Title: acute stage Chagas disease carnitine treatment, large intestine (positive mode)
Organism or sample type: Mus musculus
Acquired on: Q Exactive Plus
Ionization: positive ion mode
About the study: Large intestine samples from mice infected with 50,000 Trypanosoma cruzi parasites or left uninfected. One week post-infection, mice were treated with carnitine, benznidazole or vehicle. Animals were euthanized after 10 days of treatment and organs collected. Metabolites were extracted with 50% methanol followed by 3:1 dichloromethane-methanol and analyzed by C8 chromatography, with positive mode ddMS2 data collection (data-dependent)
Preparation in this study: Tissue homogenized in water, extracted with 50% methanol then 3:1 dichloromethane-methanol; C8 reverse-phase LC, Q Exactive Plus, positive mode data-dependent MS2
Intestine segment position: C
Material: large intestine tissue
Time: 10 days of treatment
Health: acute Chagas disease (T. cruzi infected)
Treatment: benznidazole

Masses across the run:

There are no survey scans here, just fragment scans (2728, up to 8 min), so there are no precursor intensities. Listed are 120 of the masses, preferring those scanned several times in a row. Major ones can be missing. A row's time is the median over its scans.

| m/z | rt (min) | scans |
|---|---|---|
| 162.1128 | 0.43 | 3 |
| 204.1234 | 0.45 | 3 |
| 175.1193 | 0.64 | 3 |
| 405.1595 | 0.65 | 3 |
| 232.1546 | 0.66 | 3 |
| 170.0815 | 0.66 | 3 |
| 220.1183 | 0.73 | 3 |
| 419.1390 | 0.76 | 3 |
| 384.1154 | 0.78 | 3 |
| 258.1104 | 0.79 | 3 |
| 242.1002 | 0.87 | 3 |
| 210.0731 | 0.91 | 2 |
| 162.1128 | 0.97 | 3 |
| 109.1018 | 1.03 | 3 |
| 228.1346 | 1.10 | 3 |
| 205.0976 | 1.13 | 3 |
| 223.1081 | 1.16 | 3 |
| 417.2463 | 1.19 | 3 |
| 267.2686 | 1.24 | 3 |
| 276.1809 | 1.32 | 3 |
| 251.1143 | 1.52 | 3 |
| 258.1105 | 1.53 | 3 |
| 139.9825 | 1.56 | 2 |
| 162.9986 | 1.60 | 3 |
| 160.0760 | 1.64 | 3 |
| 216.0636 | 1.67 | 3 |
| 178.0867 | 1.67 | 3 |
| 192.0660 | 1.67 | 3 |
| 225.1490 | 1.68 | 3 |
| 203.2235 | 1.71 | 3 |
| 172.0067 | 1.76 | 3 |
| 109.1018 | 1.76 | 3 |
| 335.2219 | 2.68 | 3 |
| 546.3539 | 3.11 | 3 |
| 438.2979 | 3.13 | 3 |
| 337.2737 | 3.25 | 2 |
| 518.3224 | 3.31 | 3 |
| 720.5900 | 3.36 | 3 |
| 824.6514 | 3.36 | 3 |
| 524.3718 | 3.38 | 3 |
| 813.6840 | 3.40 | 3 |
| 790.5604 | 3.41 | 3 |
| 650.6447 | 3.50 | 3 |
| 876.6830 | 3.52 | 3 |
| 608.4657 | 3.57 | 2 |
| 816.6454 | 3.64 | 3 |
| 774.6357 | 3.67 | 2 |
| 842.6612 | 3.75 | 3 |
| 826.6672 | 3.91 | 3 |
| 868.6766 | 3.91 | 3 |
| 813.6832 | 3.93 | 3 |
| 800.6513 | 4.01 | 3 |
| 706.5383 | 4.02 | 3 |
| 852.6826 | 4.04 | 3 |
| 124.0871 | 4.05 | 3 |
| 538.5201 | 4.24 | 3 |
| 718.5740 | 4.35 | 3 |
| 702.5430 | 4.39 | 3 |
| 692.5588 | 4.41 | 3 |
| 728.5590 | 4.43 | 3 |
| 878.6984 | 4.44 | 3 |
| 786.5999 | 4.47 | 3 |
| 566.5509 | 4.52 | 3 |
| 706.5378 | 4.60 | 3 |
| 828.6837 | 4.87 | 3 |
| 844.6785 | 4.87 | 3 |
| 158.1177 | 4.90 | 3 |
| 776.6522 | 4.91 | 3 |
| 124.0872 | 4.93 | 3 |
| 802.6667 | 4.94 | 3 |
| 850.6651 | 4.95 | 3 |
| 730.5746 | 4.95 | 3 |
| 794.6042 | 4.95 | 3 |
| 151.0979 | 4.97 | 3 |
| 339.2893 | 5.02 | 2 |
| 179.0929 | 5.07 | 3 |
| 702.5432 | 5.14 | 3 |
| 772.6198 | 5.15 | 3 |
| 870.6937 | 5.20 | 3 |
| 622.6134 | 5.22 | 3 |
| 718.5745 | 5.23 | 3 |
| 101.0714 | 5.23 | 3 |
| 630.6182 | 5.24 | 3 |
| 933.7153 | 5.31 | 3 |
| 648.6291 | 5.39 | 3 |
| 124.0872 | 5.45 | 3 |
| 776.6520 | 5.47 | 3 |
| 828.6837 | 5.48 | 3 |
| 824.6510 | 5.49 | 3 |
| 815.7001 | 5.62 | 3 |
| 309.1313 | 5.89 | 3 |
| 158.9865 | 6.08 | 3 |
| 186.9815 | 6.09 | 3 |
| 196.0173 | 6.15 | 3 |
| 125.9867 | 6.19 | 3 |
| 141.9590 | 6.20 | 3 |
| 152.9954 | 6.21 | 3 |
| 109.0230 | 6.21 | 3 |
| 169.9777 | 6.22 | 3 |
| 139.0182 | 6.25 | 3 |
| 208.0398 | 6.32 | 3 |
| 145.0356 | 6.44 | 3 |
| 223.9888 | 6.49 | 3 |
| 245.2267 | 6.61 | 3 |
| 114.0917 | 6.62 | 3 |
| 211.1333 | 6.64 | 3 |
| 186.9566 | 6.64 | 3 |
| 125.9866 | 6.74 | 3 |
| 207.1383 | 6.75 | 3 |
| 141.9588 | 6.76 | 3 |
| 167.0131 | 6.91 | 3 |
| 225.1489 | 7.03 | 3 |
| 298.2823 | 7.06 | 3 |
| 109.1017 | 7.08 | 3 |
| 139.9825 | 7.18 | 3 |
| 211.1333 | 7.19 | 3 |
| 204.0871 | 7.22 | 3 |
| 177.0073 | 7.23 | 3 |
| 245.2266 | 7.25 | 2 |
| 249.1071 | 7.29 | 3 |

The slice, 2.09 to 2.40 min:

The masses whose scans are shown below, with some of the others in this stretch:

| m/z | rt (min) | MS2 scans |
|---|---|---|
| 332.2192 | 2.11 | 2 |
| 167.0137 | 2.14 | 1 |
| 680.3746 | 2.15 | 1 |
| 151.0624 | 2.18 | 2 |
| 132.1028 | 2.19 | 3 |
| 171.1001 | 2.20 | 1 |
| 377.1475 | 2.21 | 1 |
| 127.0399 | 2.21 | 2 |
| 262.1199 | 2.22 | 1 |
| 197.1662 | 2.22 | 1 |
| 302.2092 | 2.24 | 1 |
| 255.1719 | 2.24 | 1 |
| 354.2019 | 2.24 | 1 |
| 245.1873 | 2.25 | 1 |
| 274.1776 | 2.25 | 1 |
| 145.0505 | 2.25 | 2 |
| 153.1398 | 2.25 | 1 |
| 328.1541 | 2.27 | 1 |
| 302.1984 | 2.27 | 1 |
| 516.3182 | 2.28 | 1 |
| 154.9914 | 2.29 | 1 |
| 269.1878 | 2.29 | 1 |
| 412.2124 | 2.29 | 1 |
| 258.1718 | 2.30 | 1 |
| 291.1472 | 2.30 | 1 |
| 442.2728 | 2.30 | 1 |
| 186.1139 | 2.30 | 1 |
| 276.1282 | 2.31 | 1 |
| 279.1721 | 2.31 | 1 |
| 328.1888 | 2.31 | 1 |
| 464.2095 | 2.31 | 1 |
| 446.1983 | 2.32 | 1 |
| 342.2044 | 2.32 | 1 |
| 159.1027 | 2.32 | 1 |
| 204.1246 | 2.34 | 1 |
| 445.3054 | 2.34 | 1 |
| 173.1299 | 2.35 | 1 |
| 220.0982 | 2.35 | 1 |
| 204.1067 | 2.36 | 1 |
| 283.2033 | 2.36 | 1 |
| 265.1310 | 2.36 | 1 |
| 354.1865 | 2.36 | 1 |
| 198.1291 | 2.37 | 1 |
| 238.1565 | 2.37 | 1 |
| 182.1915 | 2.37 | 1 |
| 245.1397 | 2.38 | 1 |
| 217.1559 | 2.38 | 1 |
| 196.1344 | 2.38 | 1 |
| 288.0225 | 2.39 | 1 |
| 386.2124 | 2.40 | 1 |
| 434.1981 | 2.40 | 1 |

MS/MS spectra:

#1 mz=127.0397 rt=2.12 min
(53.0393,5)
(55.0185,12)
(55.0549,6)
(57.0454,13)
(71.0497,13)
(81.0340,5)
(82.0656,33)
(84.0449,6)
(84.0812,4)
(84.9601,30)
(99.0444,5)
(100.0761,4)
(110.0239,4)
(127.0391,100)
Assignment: Precursor loses CO to 99.0444, CH2O2 to 81.0340, C2H2O3 to 53.0393. Fragments with one fitting formula: 99.0444 C5H7O2+, 81.0340 C5H5O+, 71.0497 C4H7O+, 57.0454 C2H5N2+, 55.0549 C4H7+, 55.0185 C3H3O+, 53.0393 C4H5+.

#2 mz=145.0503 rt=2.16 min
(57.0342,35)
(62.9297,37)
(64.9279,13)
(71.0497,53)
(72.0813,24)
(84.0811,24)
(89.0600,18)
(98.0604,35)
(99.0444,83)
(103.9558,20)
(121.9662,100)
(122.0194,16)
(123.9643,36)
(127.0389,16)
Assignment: Precursor loses H2O to 127.0389, CH2O2 to 99.0444, C2H2O3 to 71.0497. Fragments with one fitting formula: 99.0444 C5H7O2+, 89.0600 C4H9O2+, 71.0497 C4H7O+, 57.0342 C3H5O+. Possible markers: 89.0600 (polyethylene glycol unit).

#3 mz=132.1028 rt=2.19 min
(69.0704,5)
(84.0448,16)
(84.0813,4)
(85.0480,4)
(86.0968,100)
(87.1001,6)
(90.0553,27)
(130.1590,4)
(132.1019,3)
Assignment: [M+H]+ of C6H13NO2; a weak lead is Leucine, CC(C)CC(N)C(=O)O or something close to it. Class: Carboxylic acids and derivatives.
Peak formulas, by exact mass:
69.0704 C5H9+ loss of CH5NO2
84.0448 C4H6NO+
86.0968 C5H12N+ loss of CH2O2
90.0553 C3H8NO2+ loss of C3H6
132.1019 C6H14NO2+ (precursor)

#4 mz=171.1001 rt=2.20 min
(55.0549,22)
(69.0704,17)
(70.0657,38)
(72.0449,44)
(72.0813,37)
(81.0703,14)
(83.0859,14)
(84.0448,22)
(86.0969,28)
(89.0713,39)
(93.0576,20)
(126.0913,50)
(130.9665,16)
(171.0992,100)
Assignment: Fragments with one fitting formula: 83.0859 C6H11+, 81.0703 C6H9+, 69.0704 C5H9+.

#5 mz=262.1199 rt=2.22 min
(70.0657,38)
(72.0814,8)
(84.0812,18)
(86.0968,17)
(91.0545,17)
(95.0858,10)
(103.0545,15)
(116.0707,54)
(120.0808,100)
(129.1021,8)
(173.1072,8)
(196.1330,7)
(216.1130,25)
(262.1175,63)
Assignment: Tentative formulas, best first: C13H16N3O3+, score 0.42. Fragments with one fitting formula: 173.1072 C11H13N2+, 120.0808 C8H10N+, 116.0707 C5H10NO2+, 103.0545 C8H7+, 95.0858 C7H11+, 91.0545 C7H7+, 86.0968 C5H12N+, 84.0812 C5H10N+, 72.0814 C4H10N+, 70.0657 C4H8N+. Possible markers: 120.0808 (phenylalanine immonium), 91.0545 (benzyl or tropylium), 86.0968 (leucine or isoleucine immonium).

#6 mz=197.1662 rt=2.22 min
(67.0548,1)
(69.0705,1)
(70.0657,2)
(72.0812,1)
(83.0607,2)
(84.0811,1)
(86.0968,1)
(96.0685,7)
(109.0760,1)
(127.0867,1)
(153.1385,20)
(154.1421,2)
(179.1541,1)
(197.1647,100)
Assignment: Tentative composition C11H21N2O+. This spectrum alone may not be enough to confirm it.
Peak formulas, by exact mass:
67.0548 C5H7+ loss of C6H14N2O
69.0705 C5H9+ loss of C6H12N2O
70.0657 C4H8N+ loss of C7H13NO
72.0812 C4H10N+ loss of C7H11NO
83.0607 C4H7N2+ loss of C7H14O
84.0811 C5H10N+ loss of C6H11NO
86.0968 C5H12N+ loss of C6H9NO
109.0760 C6H9N2+ loss of C5H12O
127.0867 C6H11N2O+ loss of C5H10
153.1385 C9H17N2+ loss of C2H4O
179.1541 C11H19N2+ loss of H2O
197.1647 C11H21N2O+ (precursor)

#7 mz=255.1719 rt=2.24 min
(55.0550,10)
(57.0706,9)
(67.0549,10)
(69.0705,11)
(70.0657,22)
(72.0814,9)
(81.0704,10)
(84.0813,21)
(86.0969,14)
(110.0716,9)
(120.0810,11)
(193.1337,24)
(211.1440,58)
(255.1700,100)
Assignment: Fragments with one fitting formula: 120.0810 C8H10N+, 86.0969 C5H12N+, 84.0813 C5H10N+, 81.0704 C6H9+, 72.0814 C4H10N+, 70.0657 C4H8N+, 69.0705 C5H9+, 67.0549 C5H7+, 57.0706 C4H9+, 55.0550 C4H7+. Possible markers: 120.0810 (phenylalanine immonium), 86.0969 (leucine or isoleucine immonium), 84.0813 (lysine or pipecolate immonium).

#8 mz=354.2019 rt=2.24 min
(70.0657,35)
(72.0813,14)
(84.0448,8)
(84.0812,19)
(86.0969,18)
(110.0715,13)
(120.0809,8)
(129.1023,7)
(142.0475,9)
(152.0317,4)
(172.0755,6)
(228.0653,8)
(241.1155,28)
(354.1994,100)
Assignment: C15H29N3NaO5+; most likely C15H29N3O5 as [M+Na]+. No structure assigned.
Peak formulas, by exact mass:
70.0657 C4H8N+
72.0813 C4H10N+
84.0448 C4H6NO+
84.0812 C5H10N+
86.0969 C5H12N+
110.0715 C5H8N3+
120.0809 C8H10N+
129.1023 C6H13N2O+
142.0475 C4H9NNaO3+
152.0317 C5H7NNaO3+
172.0755 C11H10NO+
241.1155 C9H18N2NaO4+ loss of C6H11NO
354.1994 C15H29N3NaO5+ (precursor)

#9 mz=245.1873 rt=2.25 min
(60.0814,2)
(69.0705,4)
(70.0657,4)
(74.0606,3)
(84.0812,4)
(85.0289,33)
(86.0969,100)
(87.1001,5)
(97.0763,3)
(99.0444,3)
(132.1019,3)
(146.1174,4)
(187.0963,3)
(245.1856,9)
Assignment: [M+H]+ of C12H24N2O3; a weak lead is Leucylleucine, CC(C)CC(N)C(=O)NC(CC(C)C)C(=O)O or something close to it. Class: Carboxylic acids and derivatives.
Peak formulas, by exact mass:
85.0289 C4H5O2+ loss of C8H20N2O
86.0969 C5H12N+ loss of C7H13NO3
245.1856 C12H25N2O3+ (precursor)

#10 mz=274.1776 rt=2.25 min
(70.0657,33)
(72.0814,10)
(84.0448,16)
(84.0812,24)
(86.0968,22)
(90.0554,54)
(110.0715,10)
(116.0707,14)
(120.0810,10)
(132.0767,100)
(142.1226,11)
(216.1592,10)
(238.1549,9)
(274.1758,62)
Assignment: Tentative formulas, best first: C12H24N3O4+, score 0.53. Top candidate: [M+H]+ of C12H23N3O4. If C12H24N3O4+: assigned product ions: 238.1549 C12H20N3O2+, 216.1592 C11H22NO3+, 142.1226 C8H16NO+, 132.0767 C4H10N3O2+, 120.0810 C8H10N+, 116.0707 C5H10NO2+, 110.0715 C5H8N3+, 90.0554 C3H8NO2+, 86.0968 C5H12N+, 84.0812 C5H10N+, 84.0448 C4H6NO+, 72.0814 C4H10N+, 70.0657 C4H8N+.

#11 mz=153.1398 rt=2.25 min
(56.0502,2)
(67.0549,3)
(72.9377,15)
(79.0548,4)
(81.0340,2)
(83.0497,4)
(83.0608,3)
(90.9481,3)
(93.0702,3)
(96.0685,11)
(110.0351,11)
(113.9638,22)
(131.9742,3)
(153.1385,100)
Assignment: Fragments with one fitting formula: 93.0702 C7H9+, 83.0608 C4H7N2+, 79.0548 C6H7+, 67.0549 C5H7+, 56.0502 C3H6N+.

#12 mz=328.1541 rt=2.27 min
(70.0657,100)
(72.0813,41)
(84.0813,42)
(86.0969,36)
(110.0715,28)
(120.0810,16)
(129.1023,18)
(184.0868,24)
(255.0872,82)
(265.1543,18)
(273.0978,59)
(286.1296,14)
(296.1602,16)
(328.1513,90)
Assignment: Fragments with one fitting formula: 120.0810 C8H10N+, 110.0715 C5H8N3+, 86.0969 C5H12N+, 84.0813 C5H10N+, 72.0813 C4H10N+, 70.0657 C4H8N+. Possible markers: 120.0810 (phenylalanine immonium), 110.0715 (histidine immonium), 86.0969 (leucine or isoleucine immonium).

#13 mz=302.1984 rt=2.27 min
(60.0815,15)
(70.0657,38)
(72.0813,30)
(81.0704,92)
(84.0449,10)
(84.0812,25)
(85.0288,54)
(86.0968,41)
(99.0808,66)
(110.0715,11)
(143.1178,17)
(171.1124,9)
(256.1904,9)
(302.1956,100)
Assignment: C15H28NO5+; most likely C15H27NO5 as [M+H]+. No structure assigned.
Peak formulas, by exact mass:
60.0815 C3H10N+
70.0657 C4H8N+
72.0813 C4H10N+
81.0704 C6H9+
84.0449 C4H6NO+
84.0812 C5H10N+
85.0288 C4H5O2+
86.0968 C5H12N+
99.0808 C6H11O+
256.1904 C14H26NO3+ loss of CH2O2
302.1956 C15H28NO5+ (precursor)
Candidates for C15H27NO5 [M+H]+, with the chance of each:
CC1CCCC(CC(=O)OC(CC(=O)[O-])C[N+](C)(C)C)O1 (in silico) 12%
not listed 88%

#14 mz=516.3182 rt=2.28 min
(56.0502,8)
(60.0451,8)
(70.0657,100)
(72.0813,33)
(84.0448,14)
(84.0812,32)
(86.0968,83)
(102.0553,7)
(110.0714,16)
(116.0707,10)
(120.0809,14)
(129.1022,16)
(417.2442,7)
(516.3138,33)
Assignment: Tentative formulas, best first: C27H42N5O5+, score 0.09. Fragments with one fitting formula: 120.0809 C8H10N+, 116.0707 C5H10NO2+, 110.0714 C5H8N3+, 102.0553 C4H8NO2+, 86.0968 C5H12N+, 84.0812 C5H10N+, 84.0448 C4H6NO+, 72.0813 C4H10N+, 70.0657 C4H8N+, 60.0451 C2H6NO+, 56.0502 C3H6N+. Possible markers: 110.0714 (histidine immonium), 86.0968 (leucine or isoleucine immonium), 84.0812 (lysine or pipecolate immonium).

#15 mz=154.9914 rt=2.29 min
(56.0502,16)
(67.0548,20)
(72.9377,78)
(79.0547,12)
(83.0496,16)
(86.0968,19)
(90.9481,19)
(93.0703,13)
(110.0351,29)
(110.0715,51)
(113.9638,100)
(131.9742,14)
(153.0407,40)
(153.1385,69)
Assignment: Probably not a sample metabolite as such: iron adduct ion, FeC4H7N2O+.

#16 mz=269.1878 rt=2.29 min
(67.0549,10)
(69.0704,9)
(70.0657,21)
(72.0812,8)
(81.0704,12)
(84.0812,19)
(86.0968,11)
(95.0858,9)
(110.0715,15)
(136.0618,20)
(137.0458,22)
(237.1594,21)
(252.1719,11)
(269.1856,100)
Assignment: Fragments with one fitting formula: 95.0858 C7H11+, 86.0968 C5H12N+, 84.0812 C5H10N+, 81.0704 C6H9+, 72.0812 C4H10N+, 70.0657 C4H8N+, 69.0704 C5H9+, 67.0549 C5H7+. Possible markers: 86.0968 (leucine or isoleucine immonium), 84.0812 (lysine or pipecolate immonium), 70.0657 (proline immonium).

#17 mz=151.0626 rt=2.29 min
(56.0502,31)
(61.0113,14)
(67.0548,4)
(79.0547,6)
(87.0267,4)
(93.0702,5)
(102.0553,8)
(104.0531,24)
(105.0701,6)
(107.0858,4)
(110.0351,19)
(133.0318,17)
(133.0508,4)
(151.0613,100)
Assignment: Ion formula C6H7N4O+; adduct and structure open.

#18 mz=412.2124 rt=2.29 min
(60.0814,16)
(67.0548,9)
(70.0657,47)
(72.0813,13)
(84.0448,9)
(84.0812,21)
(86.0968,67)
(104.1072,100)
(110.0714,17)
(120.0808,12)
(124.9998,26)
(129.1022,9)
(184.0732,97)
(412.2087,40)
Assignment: Tentative composition C17H35NO8P+.
Peak formulas, by exact mass:
60.0814 C3H10N+
67.0548 C5H7+
70.0657 C4H8N+
72.0813 C4H10N+
84.0448 C4H6NO+
84.0812 C5H10N+
86.0968 C5H12N+
104.1072 C5H14NO+
120.0808 C8H10N+
124.9998 C2H6O4P+
184.0732 C5H15NO4P+
412.2087 C17H35NO8P+ (precursor)

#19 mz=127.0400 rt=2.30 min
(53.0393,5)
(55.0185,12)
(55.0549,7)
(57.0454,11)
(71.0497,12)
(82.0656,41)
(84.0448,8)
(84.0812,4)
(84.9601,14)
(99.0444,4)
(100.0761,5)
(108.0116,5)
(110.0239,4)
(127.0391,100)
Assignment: Precursor loses CO to 99.0444, C2H2O3 to 53.0393. Fragments with one fitting formula: 99.0444 C5H7O2+, 71.0497 C4H7O+, 57.0454 C2H5N2+, 55.0549 C4H7+, 55.0185 C3H3O+, 53.0393 C4H5+.

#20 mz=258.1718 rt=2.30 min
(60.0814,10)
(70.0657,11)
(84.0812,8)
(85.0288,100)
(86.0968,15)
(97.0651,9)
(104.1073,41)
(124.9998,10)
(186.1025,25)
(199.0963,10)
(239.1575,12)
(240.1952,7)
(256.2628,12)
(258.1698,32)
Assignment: C13H24NO4+; most likely C13H23NO4 as [M+H]+. No structure assigned.
Peak formulas, by exact mass:
60.0814 C3H10N+ loss of C10H14O4
70.0657 C4H8N+ loss of C9H16O4
84.0812 C5H10N+ loss of C8H14O4
85.0288 C4H5O2+ loss of C9H19NO2
86.0968 C5H12N+ loss of C8H12O4
97.0651 C6H9O+ loss of C7H15NO3
104.1073 C5H14NO+ loss of C8H10O3
199.0963 C10H15O4+ loss of C3H9N
258.1698 C13H24NO4+ (precursor)

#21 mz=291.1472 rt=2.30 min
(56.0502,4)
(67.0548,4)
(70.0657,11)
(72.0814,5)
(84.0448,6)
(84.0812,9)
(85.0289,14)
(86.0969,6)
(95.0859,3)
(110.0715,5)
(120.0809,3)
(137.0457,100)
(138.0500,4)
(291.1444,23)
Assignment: Fragments with one fitting formula: 110.0715 C5H8N3+, 86.0969 C5H12N+, 85.0289 C4H5O2+, 84.0812 C5H10N+, 84.0448 C4H6NO+, 72.0814 C4H10N+, 70.0657 C4H8N+.

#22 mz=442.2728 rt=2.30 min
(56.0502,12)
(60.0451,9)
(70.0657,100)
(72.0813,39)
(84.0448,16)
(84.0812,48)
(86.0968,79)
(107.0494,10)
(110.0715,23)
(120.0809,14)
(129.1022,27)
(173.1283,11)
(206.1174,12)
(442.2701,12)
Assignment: Tentative composition C25H36N3O4+. This scan alone may not settle the call.
Peak formulas, by exact mass:
56.0502 C3H6N+
60.0451 C2H6NO+
70.0657 C4H8N+
72.0813 C4H10N+
84.0448 C4H6NO+
84.0812 C5H10N+
86.0968 C5H12N+
107.0494 C7H7O+
110.0715 C5H8N3+
120.0809 C8H10N+
129.1022 C6H13N2O+
173.1283 C8H17N2O2+
206.1174 C12H16NO2+
442.2701 C25H36N3O4+ (precursor)

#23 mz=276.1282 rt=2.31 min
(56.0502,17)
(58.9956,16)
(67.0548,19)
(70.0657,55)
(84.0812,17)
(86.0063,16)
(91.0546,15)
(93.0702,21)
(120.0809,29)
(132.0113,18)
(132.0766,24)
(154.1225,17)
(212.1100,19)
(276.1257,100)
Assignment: Tentatively 2-(7-carboxyheptyl)-1,3-thiazolidine-4-carboxylic acid, O=C(O)CCCCCCCC1NC(C(=O)O)CS1 (C12H21NO4S, [M+H]+).
Peak formulas, by exact mass:
56.0502 C3H6N+
58.9956 C2H3S+
67.0548 C5H7+
70.0657 C4H8N+
84.0812 C5H10N+ loss of C7H12O4S
86.0063 C3H4NS+ loss of C9H18O4
91.0546 C7H7+
93.0702 C7H9+ loss of C5H13NO4S
120.0809 C8H10N+
132.0113 C4H6NO2S+ loss of C8H16O2
154.1225 C9H16NO+ loss of C3H6O3S
212.1100 C11H18NOS+ loss of CH2O2 + H2O
276.1257 C12H22NO4S+ (precursor)
Candidates for C12H21NO4S [M+H]+, with the chance of each:
2-(7-carboxyheptyl)-1,3-thiazolidine-4-carboxylic acid, O=C(O)CCCCCCCC1NC(C(=O)O)CS1 68%
not listed 32%

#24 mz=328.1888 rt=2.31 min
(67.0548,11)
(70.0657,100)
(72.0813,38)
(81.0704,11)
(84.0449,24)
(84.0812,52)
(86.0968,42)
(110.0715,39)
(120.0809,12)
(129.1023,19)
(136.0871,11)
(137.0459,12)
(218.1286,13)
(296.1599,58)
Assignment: Tentative composition C15H26N3O5+. This ion alone may not settle the call.
Peak formulas, by exact mass:
67.0548 C5H7+
70.0657 C4H8N+
72.0813 C4H10N+
81.0704 C6H9+
84.0449 C4H6NO+
84.0812 C5H10N+
86.0968 C5H12N+
110.0715 C5H8N3+
120.0809 C8H10N+
129.1023 C6H13N2O+ loss of C9H13NO4
136.0871 C7H10N3+ loss of C8H16O5
218.1286 C12H16N3O+
296.1599 C14H22N3O4+ loss of CH4O

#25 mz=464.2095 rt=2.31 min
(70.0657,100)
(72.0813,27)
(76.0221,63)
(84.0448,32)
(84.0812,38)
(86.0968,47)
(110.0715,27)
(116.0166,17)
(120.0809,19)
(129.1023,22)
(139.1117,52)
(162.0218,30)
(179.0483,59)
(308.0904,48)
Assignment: Likely 4-hydroxynonenal glutathione, CCCCCC(O)C(CC=O)SCC(NC(=O)CCC(N)C(=O)O)C(=O)NCC(=O)O or a close isomer (C19H33N3O8S, [M+H]+). Class: Carboxylic acids and derivatives.
Peak formulas, by exact mass:
70.0657 C4H8N+
72.0813 C4H10N+
76.0221 C2H6NS+
84.0448 C4H6NO+
84.0812 C5H10N+
86.0968 C5H12N+
110.0715 C5H8N3+
116.0166 C4H6NOS+
120.0809 C8H10N+
129.1023 C6H13N2O+
139.1117 C9H15O+
162.0218 C5H8NO3S+
308.0904 C10H18N3O6S+ loss of C9H16O2

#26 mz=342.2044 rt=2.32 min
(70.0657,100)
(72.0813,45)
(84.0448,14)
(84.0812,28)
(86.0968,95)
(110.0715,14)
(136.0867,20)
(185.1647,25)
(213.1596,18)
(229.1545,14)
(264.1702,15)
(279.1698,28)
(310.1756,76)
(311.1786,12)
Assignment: Fragments with one fitting formula: 136.0867 C7H10N3+, 110.0715 C5H8N3+, 86.0968 C5H12N+, 84.0812 C5H10N+, 84.0448 C4H6NO+, 72.0813 C4H10N+, 70.0657 C4H8N+. Possible markers: 86.0968 (leucine or isoleucine immonium), 84.0812 (lysine or pipecolate immonium), 70.0657 (proline immonium).

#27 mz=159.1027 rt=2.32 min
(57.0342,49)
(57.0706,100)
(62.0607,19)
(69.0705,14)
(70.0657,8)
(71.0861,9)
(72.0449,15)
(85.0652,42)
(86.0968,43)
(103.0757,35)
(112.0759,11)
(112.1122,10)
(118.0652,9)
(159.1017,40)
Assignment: Fragments with one fitting formula: 118.0652 C8H8N+, 103.0757 C5H11O2+, 85.0652 C5H9O+, 71.0861 C5H11+, 69.0705 C5H9+, 57.0706 C4H9+, 57.0342 C3H5O+.

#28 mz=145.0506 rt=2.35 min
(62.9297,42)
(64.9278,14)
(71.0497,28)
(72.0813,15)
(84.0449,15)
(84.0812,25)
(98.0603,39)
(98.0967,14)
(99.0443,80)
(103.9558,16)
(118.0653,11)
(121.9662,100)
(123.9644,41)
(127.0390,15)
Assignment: Precursor loses CH2O2 to 99.0443, C2H2O3 to 71.0497. Fragments with one fitting formula: 99.0443 C5H7O2+, 84.0449 C4H6NO+, 71.0497 C4H7O+.

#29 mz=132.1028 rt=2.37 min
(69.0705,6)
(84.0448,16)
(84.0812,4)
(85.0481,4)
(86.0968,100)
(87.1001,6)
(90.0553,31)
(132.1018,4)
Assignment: [M+H]+ of C6H13NO2; a weak lead is Leucine, CC(C)CC(N)C(=O)O or something close to it. Class: Carboxylic acids and derivatives.
Peak formulas, by exact mass:
69.0705 C5H9+ loss of CH5NO2
84.0448 C4H6NO+
84.0812 C5H10N+ loss of CH4O2
86.0968 C5H12N+ loss of CH2O2
90.0553 C3H8NO2+ loss of C3H6
132.1018 C6H14NO2+ (precursor)

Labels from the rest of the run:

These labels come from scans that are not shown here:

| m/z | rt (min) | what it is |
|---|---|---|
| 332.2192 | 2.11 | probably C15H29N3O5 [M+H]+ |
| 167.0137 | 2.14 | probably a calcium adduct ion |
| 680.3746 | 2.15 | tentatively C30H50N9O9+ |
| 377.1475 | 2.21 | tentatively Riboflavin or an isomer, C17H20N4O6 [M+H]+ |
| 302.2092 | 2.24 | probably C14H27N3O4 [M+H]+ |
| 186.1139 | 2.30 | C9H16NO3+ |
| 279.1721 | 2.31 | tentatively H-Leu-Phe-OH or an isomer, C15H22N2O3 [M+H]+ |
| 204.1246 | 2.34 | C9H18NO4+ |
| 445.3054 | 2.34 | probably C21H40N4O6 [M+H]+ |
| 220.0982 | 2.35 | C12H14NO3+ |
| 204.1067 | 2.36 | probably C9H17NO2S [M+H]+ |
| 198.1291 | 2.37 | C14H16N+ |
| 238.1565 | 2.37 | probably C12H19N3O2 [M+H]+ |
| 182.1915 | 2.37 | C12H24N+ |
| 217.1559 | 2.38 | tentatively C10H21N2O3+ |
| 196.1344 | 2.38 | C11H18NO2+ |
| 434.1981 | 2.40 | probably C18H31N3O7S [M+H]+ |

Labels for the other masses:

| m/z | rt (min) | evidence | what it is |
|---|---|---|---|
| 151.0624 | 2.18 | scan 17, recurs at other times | probably C6H7N4O+ (perhaps background, or a peak's tail) |
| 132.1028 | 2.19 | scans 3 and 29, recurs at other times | tentatively Leucine or an isomer, C6H13NO2 [M+H]+ (perhaps background, or a peak's tail) |
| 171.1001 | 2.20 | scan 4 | not assigned |
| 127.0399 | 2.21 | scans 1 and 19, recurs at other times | not assigned (perhaps background, or a peak's tail) |
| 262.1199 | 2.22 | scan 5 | not assigned |
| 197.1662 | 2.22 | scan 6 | tentatively C11H21N2O+ |
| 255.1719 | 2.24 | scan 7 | not assigned |
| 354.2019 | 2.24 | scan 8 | probably C15H29N3O5 [M+Na]+ |
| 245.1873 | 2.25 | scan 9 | tentatively Leucylleucine or an isomer, C12H24N2O3 [M+H]+ |
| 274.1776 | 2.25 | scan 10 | not assigned |
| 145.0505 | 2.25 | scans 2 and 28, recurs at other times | not assigned (perhaps background, or a peak's tail) |
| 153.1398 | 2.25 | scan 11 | not assigned |
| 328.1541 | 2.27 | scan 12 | not assigned |
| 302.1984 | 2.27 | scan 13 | probably C15H27NO5 [M+H]+ |
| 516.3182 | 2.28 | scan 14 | not assigned |
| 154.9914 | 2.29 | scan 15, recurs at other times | probably an iron adduct ion (perhaps background, or a peak's tail) |
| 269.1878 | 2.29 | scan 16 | not assigned |
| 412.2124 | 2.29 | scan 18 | tentatively C17H35NO8P+ |
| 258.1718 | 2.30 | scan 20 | probably C13H23NO4 [M+H]+ |
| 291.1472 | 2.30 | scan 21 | not assigned |
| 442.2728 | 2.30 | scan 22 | tentatively C25H36N3O4+ |
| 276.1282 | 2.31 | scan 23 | tentatively 2-(7-carboxyheptyl)-1,3-thiazolidine-4-carboxylic acid, C12H21NO4S [M+H]+ |
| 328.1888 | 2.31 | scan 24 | tentatively C15H26N3O5+ |
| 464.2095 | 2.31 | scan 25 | likely 4-hydroxynonenal glutathione or an isomer, C19H33N3O8S [M+H]+ |
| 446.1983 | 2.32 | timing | probably [M+H-H2O]+ of the molecule that gives 464.2095 (likely 4-hydroxynonenal glutathione or an isomer) |
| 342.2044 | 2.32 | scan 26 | not assigned |
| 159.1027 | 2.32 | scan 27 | not assigned |
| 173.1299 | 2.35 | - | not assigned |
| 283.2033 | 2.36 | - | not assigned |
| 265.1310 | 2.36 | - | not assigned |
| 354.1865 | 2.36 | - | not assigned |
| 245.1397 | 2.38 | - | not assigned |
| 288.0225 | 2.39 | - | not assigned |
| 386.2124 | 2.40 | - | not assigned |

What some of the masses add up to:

- At 2.31 min, 2 masses probably come from one molecule, likely 4-hydroxynonenal glutathione or an isomer (C19H33N3O8S): 464.2095 [M+H]+ and 446.1983 [M+H-H2O]+.